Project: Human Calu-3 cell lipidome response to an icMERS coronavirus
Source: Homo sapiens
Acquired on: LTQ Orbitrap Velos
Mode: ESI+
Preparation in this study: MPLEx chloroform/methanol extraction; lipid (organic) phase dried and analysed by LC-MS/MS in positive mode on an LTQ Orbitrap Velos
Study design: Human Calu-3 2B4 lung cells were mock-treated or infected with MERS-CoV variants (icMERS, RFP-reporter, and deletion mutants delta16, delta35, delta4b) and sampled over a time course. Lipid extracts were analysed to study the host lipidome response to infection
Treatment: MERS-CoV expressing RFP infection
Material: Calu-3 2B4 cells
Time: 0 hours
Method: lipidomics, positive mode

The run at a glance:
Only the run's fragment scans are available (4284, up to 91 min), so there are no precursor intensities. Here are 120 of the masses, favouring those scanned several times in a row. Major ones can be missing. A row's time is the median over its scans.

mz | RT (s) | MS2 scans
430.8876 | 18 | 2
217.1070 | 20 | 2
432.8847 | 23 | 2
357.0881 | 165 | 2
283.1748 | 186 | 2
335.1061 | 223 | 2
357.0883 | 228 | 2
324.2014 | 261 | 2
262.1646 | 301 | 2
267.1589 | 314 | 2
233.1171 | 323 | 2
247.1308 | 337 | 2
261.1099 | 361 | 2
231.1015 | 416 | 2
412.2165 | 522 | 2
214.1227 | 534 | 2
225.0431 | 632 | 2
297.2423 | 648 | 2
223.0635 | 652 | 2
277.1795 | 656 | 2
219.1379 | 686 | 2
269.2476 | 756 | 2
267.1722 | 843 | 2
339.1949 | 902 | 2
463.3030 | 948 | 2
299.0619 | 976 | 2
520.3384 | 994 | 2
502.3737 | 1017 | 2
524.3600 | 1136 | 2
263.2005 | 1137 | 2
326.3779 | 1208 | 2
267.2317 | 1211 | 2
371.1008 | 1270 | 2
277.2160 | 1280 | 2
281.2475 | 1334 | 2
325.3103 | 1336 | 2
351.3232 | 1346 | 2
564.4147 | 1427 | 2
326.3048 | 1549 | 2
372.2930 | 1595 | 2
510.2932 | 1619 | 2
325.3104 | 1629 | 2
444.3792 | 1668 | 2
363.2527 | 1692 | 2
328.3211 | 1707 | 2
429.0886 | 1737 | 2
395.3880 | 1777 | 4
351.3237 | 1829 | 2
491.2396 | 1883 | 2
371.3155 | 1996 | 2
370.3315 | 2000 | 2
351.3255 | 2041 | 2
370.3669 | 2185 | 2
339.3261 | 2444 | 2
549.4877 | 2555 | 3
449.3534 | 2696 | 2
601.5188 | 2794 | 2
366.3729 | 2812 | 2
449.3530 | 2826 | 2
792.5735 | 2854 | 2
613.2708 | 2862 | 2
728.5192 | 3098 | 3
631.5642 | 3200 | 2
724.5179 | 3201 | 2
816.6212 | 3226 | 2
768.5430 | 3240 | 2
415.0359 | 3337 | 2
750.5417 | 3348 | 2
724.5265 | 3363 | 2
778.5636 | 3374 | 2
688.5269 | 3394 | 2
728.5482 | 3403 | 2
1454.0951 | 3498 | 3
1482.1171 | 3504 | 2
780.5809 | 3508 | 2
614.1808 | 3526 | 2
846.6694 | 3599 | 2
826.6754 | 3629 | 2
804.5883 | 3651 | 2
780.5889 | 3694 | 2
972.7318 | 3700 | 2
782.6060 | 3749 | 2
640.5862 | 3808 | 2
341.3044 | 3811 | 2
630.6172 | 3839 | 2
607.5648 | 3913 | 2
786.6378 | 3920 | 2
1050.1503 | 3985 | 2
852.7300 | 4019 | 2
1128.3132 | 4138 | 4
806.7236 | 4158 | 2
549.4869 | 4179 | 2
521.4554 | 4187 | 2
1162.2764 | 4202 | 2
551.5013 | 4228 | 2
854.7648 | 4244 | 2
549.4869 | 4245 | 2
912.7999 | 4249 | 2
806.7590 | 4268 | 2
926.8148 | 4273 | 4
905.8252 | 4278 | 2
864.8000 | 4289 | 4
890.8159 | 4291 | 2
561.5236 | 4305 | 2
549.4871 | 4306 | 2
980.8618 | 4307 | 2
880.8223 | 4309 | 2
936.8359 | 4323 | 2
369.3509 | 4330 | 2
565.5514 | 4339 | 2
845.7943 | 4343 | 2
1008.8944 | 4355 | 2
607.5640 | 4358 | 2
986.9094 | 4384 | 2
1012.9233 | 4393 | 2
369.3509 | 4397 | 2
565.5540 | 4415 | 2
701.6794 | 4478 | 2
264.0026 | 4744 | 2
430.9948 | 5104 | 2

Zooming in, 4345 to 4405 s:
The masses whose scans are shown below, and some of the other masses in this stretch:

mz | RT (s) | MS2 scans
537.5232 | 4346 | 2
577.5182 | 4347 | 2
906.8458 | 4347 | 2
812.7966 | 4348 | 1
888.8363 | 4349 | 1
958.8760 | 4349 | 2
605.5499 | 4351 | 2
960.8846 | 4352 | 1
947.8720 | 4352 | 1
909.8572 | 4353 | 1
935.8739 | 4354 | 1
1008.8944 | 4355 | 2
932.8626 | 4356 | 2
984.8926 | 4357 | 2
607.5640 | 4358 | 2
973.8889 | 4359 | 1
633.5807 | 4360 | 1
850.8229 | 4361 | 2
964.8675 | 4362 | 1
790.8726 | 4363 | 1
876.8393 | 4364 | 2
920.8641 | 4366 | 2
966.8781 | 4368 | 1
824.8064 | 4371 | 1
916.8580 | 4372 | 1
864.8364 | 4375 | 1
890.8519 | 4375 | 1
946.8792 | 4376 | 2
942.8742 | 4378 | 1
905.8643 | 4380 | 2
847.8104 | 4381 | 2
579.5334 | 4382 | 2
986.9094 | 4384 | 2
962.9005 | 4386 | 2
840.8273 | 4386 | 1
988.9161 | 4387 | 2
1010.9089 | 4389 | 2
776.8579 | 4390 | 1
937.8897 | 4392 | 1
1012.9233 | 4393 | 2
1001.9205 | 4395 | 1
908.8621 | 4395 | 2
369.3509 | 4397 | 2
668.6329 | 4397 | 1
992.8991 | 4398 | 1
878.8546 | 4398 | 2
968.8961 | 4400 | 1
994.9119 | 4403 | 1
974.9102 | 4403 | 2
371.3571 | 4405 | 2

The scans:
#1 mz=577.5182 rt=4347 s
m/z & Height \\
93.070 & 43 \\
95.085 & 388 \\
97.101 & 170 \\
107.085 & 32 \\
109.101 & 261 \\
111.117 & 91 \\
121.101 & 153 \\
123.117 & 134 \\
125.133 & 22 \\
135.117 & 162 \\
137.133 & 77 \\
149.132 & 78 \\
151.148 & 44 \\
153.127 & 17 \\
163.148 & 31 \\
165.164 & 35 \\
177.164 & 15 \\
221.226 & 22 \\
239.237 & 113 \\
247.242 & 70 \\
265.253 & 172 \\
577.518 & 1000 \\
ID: Ion formula C37H69O4+; adduct and structure open. Likely class: Glycerolipids.
Fragment ions: 93.070 C7H9+ | 95.085 C7H11+ | 97.101 C7H13+ | 107.085 C8H11+ | 109.101 C8H13+ | 111.117 C8H15+ | 121.101 C9H13+ | 123.117 C9H15+ | 125.133 C9H17+ | 135.117 C10H15+ | 137.133 C10H17+ | 149.132 C11H17+ | 151.148 C11H19+ | 153.127 C10H17O+ | 163.148 C12H19+ | 165.164 C12H21+ | 221.226 C16H29+ | 239.237 C16H31O+ | 247.242 C18H31+ | 265.253 C18H33O+ | 577.518 precursor

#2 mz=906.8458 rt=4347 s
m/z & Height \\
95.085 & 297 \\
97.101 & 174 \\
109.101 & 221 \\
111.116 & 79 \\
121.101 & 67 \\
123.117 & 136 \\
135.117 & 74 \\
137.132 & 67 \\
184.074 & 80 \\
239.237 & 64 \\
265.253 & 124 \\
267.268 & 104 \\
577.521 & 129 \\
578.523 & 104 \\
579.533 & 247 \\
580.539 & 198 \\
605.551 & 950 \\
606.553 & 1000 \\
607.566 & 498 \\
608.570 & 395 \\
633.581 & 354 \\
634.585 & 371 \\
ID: triacylglycerol; TG 54:1; C57H108O6; [M+NH4]+.
Fragment ions: 95.085 C7H11+ | 97.101 C7H13+ | 109.101 C8H13+ | 111.116 C8H15+ | 121.101 C9H13+ | 123.117 C9H15+ | 135.117 C10H15+ | 137.132 C10H17+ | 239.237 C16H31O+ | 265.253 C18H33O+ | 267.268 C18H35O+ | 577.521 C37H69O4+ | 579.533 C37H71O4+ | 605.551 C39H73O4+ | 607.566 C39H75O4+ | 633.581 C41H77O4+

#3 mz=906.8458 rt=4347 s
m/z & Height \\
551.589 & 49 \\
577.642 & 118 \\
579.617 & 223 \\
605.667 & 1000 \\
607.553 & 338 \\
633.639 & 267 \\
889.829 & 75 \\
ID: Best ion formula, uncertain: C57H112NO6+.

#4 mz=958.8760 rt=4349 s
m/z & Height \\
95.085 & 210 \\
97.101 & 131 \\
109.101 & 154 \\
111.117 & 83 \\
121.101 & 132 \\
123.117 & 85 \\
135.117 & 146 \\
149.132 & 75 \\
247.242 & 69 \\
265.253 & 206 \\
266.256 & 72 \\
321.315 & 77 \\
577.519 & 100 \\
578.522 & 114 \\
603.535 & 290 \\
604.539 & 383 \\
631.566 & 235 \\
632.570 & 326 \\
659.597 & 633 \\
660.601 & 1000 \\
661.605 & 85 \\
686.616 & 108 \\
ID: [M+NH4]+ of TG 58:3, C61H112O6 (rule-based lipid annotation).
Fragment ions: 95.085 C7H11+ | 97.101 C7H13+ | 109.101 C8H13+ | 111.117 C8H15+ | 121.101 C9H13+ | 123.117 C9H15+ | 135.117 C10H15+ | 149.132 C11H17+ | 247.242 C18H31+ | 265.253 C18H33O+ | 321.315 C22H41O+ | 577.519 C37H69O4+ | 603.535 C39H71O4+ | 631.566 C41H75O4+ | 659.597 C43H79O4+

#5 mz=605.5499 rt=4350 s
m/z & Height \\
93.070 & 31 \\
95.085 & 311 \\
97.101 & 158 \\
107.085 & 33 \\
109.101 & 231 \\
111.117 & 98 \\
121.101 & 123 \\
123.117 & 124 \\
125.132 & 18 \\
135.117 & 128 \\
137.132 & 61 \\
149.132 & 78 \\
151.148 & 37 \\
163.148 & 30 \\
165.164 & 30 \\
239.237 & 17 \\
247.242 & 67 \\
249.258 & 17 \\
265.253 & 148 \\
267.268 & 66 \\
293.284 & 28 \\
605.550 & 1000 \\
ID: Ion formula C39H73O4+; adduct and structure open. Likely class: Glycerolipids.
Fragment ions: 93.070 C7H9+ | 95.085 C7H11+ | 97.101 C7H13+ | 107.085 C8H11+ | 109.101 C8H13+ | 111.117 C8H15+ | 121.101 C9H13+ | 123.117 C9H15+ | 125.132 C9H17+ | 135.117 C10H15+ | 137.132 C10H17+ | 149.132 C11H17+ | 151.148 C11H19+ | 163.148 C12H19+ | 165.164 C12H21+ | 239.237 C16H31O+ | 247.242 C18H31+ | 249.258 C18H33+ | 265.253 C18H33O+ | 267.268 C18H35O+ | 293.284 C20H37O+ | 605.550 precursor

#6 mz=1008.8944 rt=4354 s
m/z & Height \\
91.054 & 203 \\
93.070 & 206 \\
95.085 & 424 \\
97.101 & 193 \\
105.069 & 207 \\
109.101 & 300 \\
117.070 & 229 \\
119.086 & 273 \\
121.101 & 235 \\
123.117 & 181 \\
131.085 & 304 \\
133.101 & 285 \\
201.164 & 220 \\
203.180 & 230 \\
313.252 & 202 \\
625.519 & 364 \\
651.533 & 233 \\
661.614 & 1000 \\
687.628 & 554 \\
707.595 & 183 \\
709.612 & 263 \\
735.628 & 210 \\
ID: Level 3: TG 62:6 | C65H114O6 | [M+NH4]+.
Fragment ions: 91.054 C7H7+ | 93.070 C7H9+ | 95.085 C7H11+ | 97.101 C7H13+ | 105.069 C8H9+ | 109.101 C8H13+ | 117.070 C9H9+ | 119.086 C9H11+ | 121.101 C9H13+ | 123.117 C9H15+ | 131.085 C10H11+ | 133.101 C10H13+ | 201.164 C15H21+ | 203.180 C15H23+ | 313.252 C22H33O+ | 625.519 C41H69O4+ | 651.533 C43H71O4+ | 661.614 C43H81O4+ | 687.628 C45H83O4+ | 707.595 C47H79O4+ | 709.612 C47H81O4+ | 735.628 C49H83O4+

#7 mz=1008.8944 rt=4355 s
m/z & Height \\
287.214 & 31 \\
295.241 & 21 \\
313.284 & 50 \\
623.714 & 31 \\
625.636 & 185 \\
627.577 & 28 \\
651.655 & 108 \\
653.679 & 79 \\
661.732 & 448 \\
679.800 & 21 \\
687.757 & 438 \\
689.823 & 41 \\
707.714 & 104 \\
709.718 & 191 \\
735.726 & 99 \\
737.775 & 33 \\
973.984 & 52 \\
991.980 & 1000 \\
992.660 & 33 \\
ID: Best ion formula, uncertain: C65H118NO6+.

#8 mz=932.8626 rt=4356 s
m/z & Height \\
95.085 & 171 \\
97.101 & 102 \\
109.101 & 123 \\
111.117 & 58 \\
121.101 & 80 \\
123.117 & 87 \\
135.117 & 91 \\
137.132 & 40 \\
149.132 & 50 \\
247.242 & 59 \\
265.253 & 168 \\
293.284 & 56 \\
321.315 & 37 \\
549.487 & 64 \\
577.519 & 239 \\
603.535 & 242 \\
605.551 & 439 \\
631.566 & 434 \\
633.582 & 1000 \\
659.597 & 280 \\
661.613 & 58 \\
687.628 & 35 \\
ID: triacylglycerol; TG 56:2; C59H110O6; [M+NH4]+.
Fragment ions: 95.085 C7H11+ | 97.101 C7H13+ | 109.101 C8H13+ | 111.117 C8H15+ | 121.101 C9H13+ | 123.117 C9H15+ | 135.117 C10H15+ | 137.132 C10H17+ | 149.132 C11H17+ | 247.242 C18H31+ | 265.253 C18H33O+ | 293.284 C20H37O+ | 549.487 C35H65O4+ | 577.519 C37H69O4+ | 603.535 C39H71O4+ | 605.551 C39H73O4+ | 631.566 C41H75O4+ | 633.582 C41H77O4+ | 659.597 C43H79O4+ | 661.613 C43H81O4+

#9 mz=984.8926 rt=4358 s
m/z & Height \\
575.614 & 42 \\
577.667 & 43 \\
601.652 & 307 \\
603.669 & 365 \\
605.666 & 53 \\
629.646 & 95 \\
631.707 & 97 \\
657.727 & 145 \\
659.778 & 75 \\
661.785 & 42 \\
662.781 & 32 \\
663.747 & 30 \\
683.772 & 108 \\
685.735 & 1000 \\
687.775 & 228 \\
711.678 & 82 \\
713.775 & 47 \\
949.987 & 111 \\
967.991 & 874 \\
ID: Best ion formula, uncertain: C63H118NO6+. This scan alone may not settle the call.

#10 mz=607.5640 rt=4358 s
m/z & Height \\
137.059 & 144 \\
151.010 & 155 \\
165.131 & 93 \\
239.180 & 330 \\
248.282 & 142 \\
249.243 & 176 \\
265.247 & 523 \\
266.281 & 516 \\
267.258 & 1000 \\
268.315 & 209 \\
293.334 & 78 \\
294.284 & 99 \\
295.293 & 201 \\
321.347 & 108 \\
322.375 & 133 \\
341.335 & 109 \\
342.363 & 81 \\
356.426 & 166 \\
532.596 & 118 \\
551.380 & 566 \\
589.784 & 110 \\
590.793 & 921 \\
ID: Ion formula C39H75O4+; adduct and structure open. This scan alone may not settle the call.

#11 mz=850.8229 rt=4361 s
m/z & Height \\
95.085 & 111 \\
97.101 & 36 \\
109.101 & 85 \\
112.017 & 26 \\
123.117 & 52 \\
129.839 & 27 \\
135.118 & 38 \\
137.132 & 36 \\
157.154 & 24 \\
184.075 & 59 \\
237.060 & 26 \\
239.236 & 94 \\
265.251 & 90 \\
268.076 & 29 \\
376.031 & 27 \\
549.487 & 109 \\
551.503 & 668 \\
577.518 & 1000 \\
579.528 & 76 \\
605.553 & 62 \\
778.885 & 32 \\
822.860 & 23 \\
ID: Best ion formula, uncertain: C54H108NO5+. This scan alone may not settle the call. Some main peaks are unassigned, so the spectrum may be mixed.

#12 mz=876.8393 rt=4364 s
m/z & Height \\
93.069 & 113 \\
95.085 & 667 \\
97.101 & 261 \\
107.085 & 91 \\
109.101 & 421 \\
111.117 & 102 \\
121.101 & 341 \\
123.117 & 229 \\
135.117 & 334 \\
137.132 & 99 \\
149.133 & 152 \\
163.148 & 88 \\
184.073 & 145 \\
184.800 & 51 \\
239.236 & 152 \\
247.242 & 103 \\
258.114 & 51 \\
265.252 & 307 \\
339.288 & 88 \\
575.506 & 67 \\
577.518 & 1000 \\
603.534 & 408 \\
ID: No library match. Formula: undetermined. Low-mass fragments fit 163.148 C12H19+, 149.133 C11H17+, 137.132 C10H17+, 135.117 C10H15+, 123.117 C9H15+, 121.101 C9H13+, 111.117 C8H15+, 109.101 C8H13+, 107.085 C8H11+, 97.101 C7H13+, 95.085 C7H11+, 93.069 C7H9+.

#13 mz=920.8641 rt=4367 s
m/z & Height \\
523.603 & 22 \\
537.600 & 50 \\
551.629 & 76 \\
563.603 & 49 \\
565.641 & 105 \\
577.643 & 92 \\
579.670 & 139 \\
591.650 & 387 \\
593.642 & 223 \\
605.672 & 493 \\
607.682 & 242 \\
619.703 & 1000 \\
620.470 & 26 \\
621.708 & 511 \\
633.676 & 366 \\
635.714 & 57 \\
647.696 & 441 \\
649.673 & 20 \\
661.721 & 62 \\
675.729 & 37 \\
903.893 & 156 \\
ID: Best ion formula, uncertain: C58H114NO6+.

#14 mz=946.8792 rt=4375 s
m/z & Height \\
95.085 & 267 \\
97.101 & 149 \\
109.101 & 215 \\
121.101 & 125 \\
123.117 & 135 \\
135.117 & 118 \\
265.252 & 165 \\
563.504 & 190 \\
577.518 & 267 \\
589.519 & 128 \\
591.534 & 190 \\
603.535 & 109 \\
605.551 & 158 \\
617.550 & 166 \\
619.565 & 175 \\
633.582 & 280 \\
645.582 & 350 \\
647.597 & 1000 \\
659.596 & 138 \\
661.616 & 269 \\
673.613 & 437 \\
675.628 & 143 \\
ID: triacylglycerol; TG 57:2; C60H112O6; [M+NH4]+. Sum composition; the individual chains are not resolved.
Fragment ions: 95.085 C7H11+ | 97.101 C7H13+ | 109.101 C8H13+ | 121.101 C9H13+ | 123.117 C9H15+ | 135.117 C10H15+ | 265.252 C18H33O+ | 563.504 C36H67O4+ | 577.518 C37H69O4+ | 589.519 C38H69O4+ | 591.534 C38H71O4+ | 603.535 C39H71O4+ | 605.551 C39H73O4+ | 617.550 C40H73O4+ | 619.565 C40H75O4+ | 633.582 C41H77O4+ | 645.582 C42H77O4+ | 647.597 C42H79O4+ | 659.596 C43H79O4+ | 673.613 C44H81O4+ | 675.628 C44H83O4+

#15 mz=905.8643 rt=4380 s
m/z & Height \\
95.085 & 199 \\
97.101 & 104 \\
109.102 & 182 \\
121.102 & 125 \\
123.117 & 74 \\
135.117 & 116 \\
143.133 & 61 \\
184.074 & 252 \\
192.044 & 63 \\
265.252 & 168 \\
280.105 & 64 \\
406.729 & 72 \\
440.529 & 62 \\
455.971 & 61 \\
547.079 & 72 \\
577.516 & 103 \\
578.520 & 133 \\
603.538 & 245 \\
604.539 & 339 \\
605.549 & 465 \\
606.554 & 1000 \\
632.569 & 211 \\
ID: Best ion formula, uncertain: C57H113N2O5+. This scan alone may not settle the call.

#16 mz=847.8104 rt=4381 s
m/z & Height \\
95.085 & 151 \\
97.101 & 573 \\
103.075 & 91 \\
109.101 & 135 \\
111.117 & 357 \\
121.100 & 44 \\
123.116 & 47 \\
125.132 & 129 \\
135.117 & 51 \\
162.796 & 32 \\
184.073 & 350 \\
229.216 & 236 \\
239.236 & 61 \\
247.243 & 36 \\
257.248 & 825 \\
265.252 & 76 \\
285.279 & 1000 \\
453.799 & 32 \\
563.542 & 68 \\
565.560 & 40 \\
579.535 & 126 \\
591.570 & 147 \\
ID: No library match. Formula: undetermined. Low-mass fragments fit 135.117 C10H15+, 125.132 C9H17+, 111.117 C8H15+, 109.101 C8H13+, 103.075 C5H11O2+, 97.101 C7H13+, 95.085 C7H11+.

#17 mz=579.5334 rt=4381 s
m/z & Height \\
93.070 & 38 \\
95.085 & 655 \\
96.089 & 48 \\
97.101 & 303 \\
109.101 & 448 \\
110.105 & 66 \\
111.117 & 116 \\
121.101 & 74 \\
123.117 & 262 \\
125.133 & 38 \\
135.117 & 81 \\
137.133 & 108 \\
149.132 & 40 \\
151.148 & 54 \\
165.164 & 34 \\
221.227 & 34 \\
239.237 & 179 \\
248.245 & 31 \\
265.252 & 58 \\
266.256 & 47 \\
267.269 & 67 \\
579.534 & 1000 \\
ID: Best ion formula, uncertain: C37H71O4+.
Fragment ions: 93.070 C7H9+ | 95.085 C7H11+ | 97.101 C7H13+ | 109.101 C8H13+ | 111.117 C8H15+ | 121.101 C9H13+ | 123.117 C9H15+ | 125.133 C9H17+ | 135.117 C10H15+ | 137.133 C10H17+ | 149.132 C11H17+ | 151.148 C11H19+ | 165.164 C12H21+ | 221.227 C16H29+ | 239.237 C16H31O+ | 265.252 C18H33O+ | 267.269 C18H35O+ | 579.534 precursor

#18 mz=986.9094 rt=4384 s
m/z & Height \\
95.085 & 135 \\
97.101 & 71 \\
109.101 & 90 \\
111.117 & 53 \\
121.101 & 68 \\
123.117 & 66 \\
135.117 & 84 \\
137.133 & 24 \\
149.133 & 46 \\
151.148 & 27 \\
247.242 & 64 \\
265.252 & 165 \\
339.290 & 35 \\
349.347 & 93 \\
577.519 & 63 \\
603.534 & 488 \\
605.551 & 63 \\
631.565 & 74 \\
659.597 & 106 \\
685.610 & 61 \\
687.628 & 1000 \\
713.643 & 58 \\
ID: triacylglycerol; TG 60:3; C63H116O6; [M+NH4]+.
Fragment ions: 95.085 C7H11+ | 97.101 C7H13+ | 109.101 C8H13+ | 111.117 C8H15+ | 121.101 C9H13+ | 123.117 C9H15+ | 135.117 C10H15+ | 149.133 C11H17+ | 247.242 C18H31+ | 265.252 C18H33O+ | 349.347 C24H45O+ | 577.519 C37H69O4+ | 603.534 C39H71O4+ | 605.551 C39H73O4+ | 631.565 C41H75O4+ | 659.597 C43H79O4+ | 685.610 C45H81O4+ | 687.628 C45H83O4+ | 713.643 C47H85O4+

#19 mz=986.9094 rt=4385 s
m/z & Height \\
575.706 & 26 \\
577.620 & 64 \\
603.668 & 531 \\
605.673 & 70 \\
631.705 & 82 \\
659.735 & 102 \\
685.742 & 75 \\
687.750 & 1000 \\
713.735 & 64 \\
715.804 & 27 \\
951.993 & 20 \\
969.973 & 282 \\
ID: Best ion formula, uncertain: C63H120NO6+. This scan alone may not settle the call.

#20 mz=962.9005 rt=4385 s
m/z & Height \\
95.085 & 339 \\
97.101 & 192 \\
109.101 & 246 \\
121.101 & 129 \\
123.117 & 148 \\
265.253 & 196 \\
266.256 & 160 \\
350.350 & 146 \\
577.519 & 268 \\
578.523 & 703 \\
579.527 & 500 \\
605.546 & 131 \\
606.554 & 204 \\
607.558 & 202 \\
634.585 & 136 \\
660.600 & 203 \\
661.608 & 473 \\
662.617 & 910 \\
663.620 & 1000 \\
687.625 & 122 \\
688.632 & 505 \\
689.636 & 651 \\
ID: Best ion formula, uncertain: C61H118NO6+. The selected precursor is its M+2 isotope peak.

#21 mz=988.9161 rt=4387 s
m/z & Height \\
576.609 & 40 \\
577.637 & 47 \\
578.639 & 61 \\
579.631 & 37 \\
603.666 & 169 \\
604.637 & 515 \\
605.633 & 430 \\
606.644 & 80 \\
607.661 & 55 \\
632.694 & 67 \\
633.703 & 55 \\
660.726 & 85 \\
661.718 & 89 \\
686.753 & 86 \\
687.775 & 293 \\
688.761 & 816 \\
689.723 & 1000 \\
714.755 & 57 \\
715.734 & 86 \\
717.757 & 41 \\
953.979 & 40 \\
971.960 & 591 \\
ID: Best ion formula, uncertain: C63H120NO6+. The selected precursor is its M+2 isotope peak.

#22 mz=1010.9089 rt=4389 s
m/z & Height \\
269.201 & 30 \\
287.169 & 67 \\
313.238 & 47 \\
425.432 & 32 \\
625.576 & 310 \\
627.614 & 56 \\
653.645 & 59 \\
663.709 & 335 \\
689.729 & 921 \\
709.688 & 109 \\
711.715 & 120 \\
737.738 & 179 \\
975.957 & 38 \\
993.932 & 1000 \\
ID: Best ion formula, uncertain: C65H120NO6+. This scan alone may not settle the call.

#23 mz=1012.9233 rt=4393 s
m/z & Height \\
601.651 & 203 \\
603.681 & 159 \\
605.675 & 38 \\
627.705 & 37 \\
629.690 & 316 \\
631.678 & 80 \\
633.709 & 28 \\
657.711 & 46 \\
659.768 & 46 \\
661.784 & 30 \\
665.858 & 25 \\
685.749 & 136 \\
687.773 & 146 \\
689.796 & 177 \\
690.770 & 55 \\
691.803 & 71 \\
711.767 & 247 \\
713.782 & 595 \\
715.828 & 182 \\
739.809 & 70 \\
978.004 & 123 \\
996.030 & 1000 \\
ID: Best ion formula, uncertain: C65H122NO6+. This scan alone may not settle the call.

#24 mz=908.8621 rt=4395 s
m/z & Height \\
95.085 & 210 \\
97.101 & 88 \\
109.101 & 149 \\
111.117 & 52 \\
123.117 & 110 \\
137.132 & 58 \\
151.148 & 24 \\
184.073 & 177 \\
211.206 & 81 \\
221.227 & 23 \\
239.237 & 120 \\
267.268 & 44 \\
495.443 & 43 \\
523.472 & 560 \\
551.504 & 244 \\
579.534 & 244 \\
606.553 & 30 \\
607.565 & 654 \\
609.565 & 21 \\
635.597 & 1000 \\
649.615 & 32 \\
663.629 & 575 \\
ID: Level 3: TG 54:0 | C57H110O6 | [M+NH4]+. Only the total of carbons and double bonds is known.
Fragment ions: 95.085 C7H11+ | 97.101 C7H13+ | 109.101 C8H13+ | 111.117 C8H15+ | 123.117 C9H15+ | 137.132 C10H17+ | 211.206 C14H27O+ | 239.237 C16H31O+ | 267.268 C18H35O+ | 523.472 C33H63O4+ | 551.504 C35H67O4+ | 579.534 C37H71O4+ | 607.565 C39H75O4+ | 635.597 C41H79O4+ | 663.629 C43H83O4+

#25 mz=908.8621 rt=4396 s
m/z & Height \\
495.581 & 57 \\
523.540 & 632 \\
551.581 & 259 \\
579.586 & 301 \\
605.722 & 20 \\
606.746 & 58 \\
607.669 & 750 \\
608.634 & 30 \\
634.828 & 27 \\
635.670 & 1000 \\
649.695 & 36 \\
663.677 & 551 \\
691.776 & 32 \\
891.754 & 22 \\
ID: Best ion formula, uncertain: C57H114NO6+.

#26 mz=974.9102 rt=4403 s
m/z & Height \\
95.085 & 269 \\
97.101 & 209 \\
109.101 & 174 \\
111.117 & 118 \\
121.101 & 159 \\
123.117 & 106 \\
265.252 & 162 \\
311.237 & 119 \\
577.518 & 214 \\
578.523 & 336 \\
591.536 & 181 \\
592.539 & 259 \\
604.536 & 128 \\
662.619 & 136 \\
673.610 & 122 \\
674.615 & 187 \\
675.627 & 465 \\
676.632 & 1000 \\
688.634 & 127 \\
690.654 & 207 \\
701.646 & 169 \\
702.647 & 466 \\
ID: Lipid: TG 59:2 (C62H116O6, [M+NH4]+).
Fragment ions: 95.085 C7H11+ | 97.101 C7H13+ | 109.101 C8H13+ | 111.117 C8H15+ | 121.101 C9H13+ | 123.117 C9H15+ | 265.252 C18H33O+ | 311.237 C22H31O+ | 577.518 C37H69O4+ | 591.536 C38H71O4+ | 673.610 C44H81O4+ | 675.627 C44H83O4+ | 688.634 C45H84O4+• | 701.646 C46H85O4+

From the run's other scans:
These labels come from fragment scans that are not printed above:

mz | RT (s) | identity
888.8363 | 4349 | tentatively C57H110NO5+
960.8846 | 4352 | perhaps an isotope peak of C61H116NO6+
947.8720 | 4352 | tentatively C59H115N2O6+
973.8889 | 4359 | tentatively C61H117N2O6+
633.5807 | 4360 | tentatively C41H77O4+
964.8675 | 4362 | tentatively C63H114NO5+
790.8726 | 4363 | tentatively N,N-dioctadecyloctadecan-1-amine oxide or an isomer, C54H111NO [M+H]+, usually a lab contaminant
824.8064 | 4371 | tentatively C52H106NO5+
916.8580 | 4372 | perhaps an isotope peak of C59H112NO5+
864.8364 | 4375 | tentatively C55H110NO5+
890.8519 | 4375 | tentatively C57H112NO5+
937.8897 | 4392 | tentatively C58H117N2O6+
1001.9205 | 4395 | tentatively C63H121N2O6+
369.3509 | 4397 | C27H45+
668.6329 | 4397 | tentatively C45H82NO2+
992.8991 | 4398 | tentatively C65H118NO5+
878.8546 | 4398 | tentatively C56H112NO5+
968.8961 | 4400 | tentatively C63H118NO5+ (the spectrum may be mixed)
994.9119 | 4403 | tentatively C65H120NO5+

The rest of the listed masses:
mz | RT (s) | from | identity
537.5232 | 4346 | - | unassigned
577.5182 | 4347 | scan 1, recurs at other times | C37H69O4+ (perhaps background, or a peak's tail)
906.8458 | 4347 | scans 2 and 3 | TG 54:1, C57H108O6 [M+NH4]+
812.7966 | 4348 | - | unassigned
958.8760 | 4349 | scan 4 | TG 58:3, C61H112O6 [M+NH4]+
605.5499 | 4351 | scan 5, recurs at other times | C39H73O4+ (perhaps background, or a peak's tail)
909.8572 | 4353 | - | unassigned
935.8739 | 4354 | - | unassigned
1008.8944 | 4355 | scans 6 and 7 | TG 62:6, C65H114O6 [M+NH4]+
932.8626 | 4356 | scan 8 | TG 56:2, C59H110O6 [M+NH4]+
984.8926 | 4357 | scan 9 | tentatively C63H118NO6+
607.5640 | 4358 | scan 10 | probably C39H75O4+
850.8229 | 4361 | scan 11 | tentatively C54H108NO5+ (the spectrum may be mixed)
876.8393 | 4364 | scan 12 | unassigned
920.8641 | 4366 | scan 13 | tentatively C58H114NO6+
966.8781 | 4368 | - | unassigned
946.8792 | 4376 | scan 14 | TG 57:2, C60H112O6 [M+NH4]+
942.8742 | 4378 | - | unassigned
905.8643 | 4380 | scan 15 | tentatively C57H113N2O5+
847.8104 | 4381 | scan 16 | unassigned
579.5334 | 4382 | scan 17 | tentatively C37H71O4+
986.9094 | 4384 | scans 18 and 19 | TG 60:3, C63H116O6 [M+NH4]+
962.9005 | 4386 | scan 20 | perhaps an isotope peak of C61H118NO6+
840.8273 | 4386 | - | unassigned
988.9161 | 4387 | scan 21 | perhaps an isotope peak of C63H120NO6+
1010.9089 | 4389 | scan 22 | tentatively C65H120NO6+
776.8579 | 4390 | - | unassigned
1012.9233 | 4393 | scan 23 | tentatively C65H122NO6+
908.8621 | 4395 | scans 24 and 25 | TG 54:0, C57H110O6 [M+NH4]+
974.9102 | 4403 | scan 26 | TG 59:2, C62H116O6 [M+NH4]+
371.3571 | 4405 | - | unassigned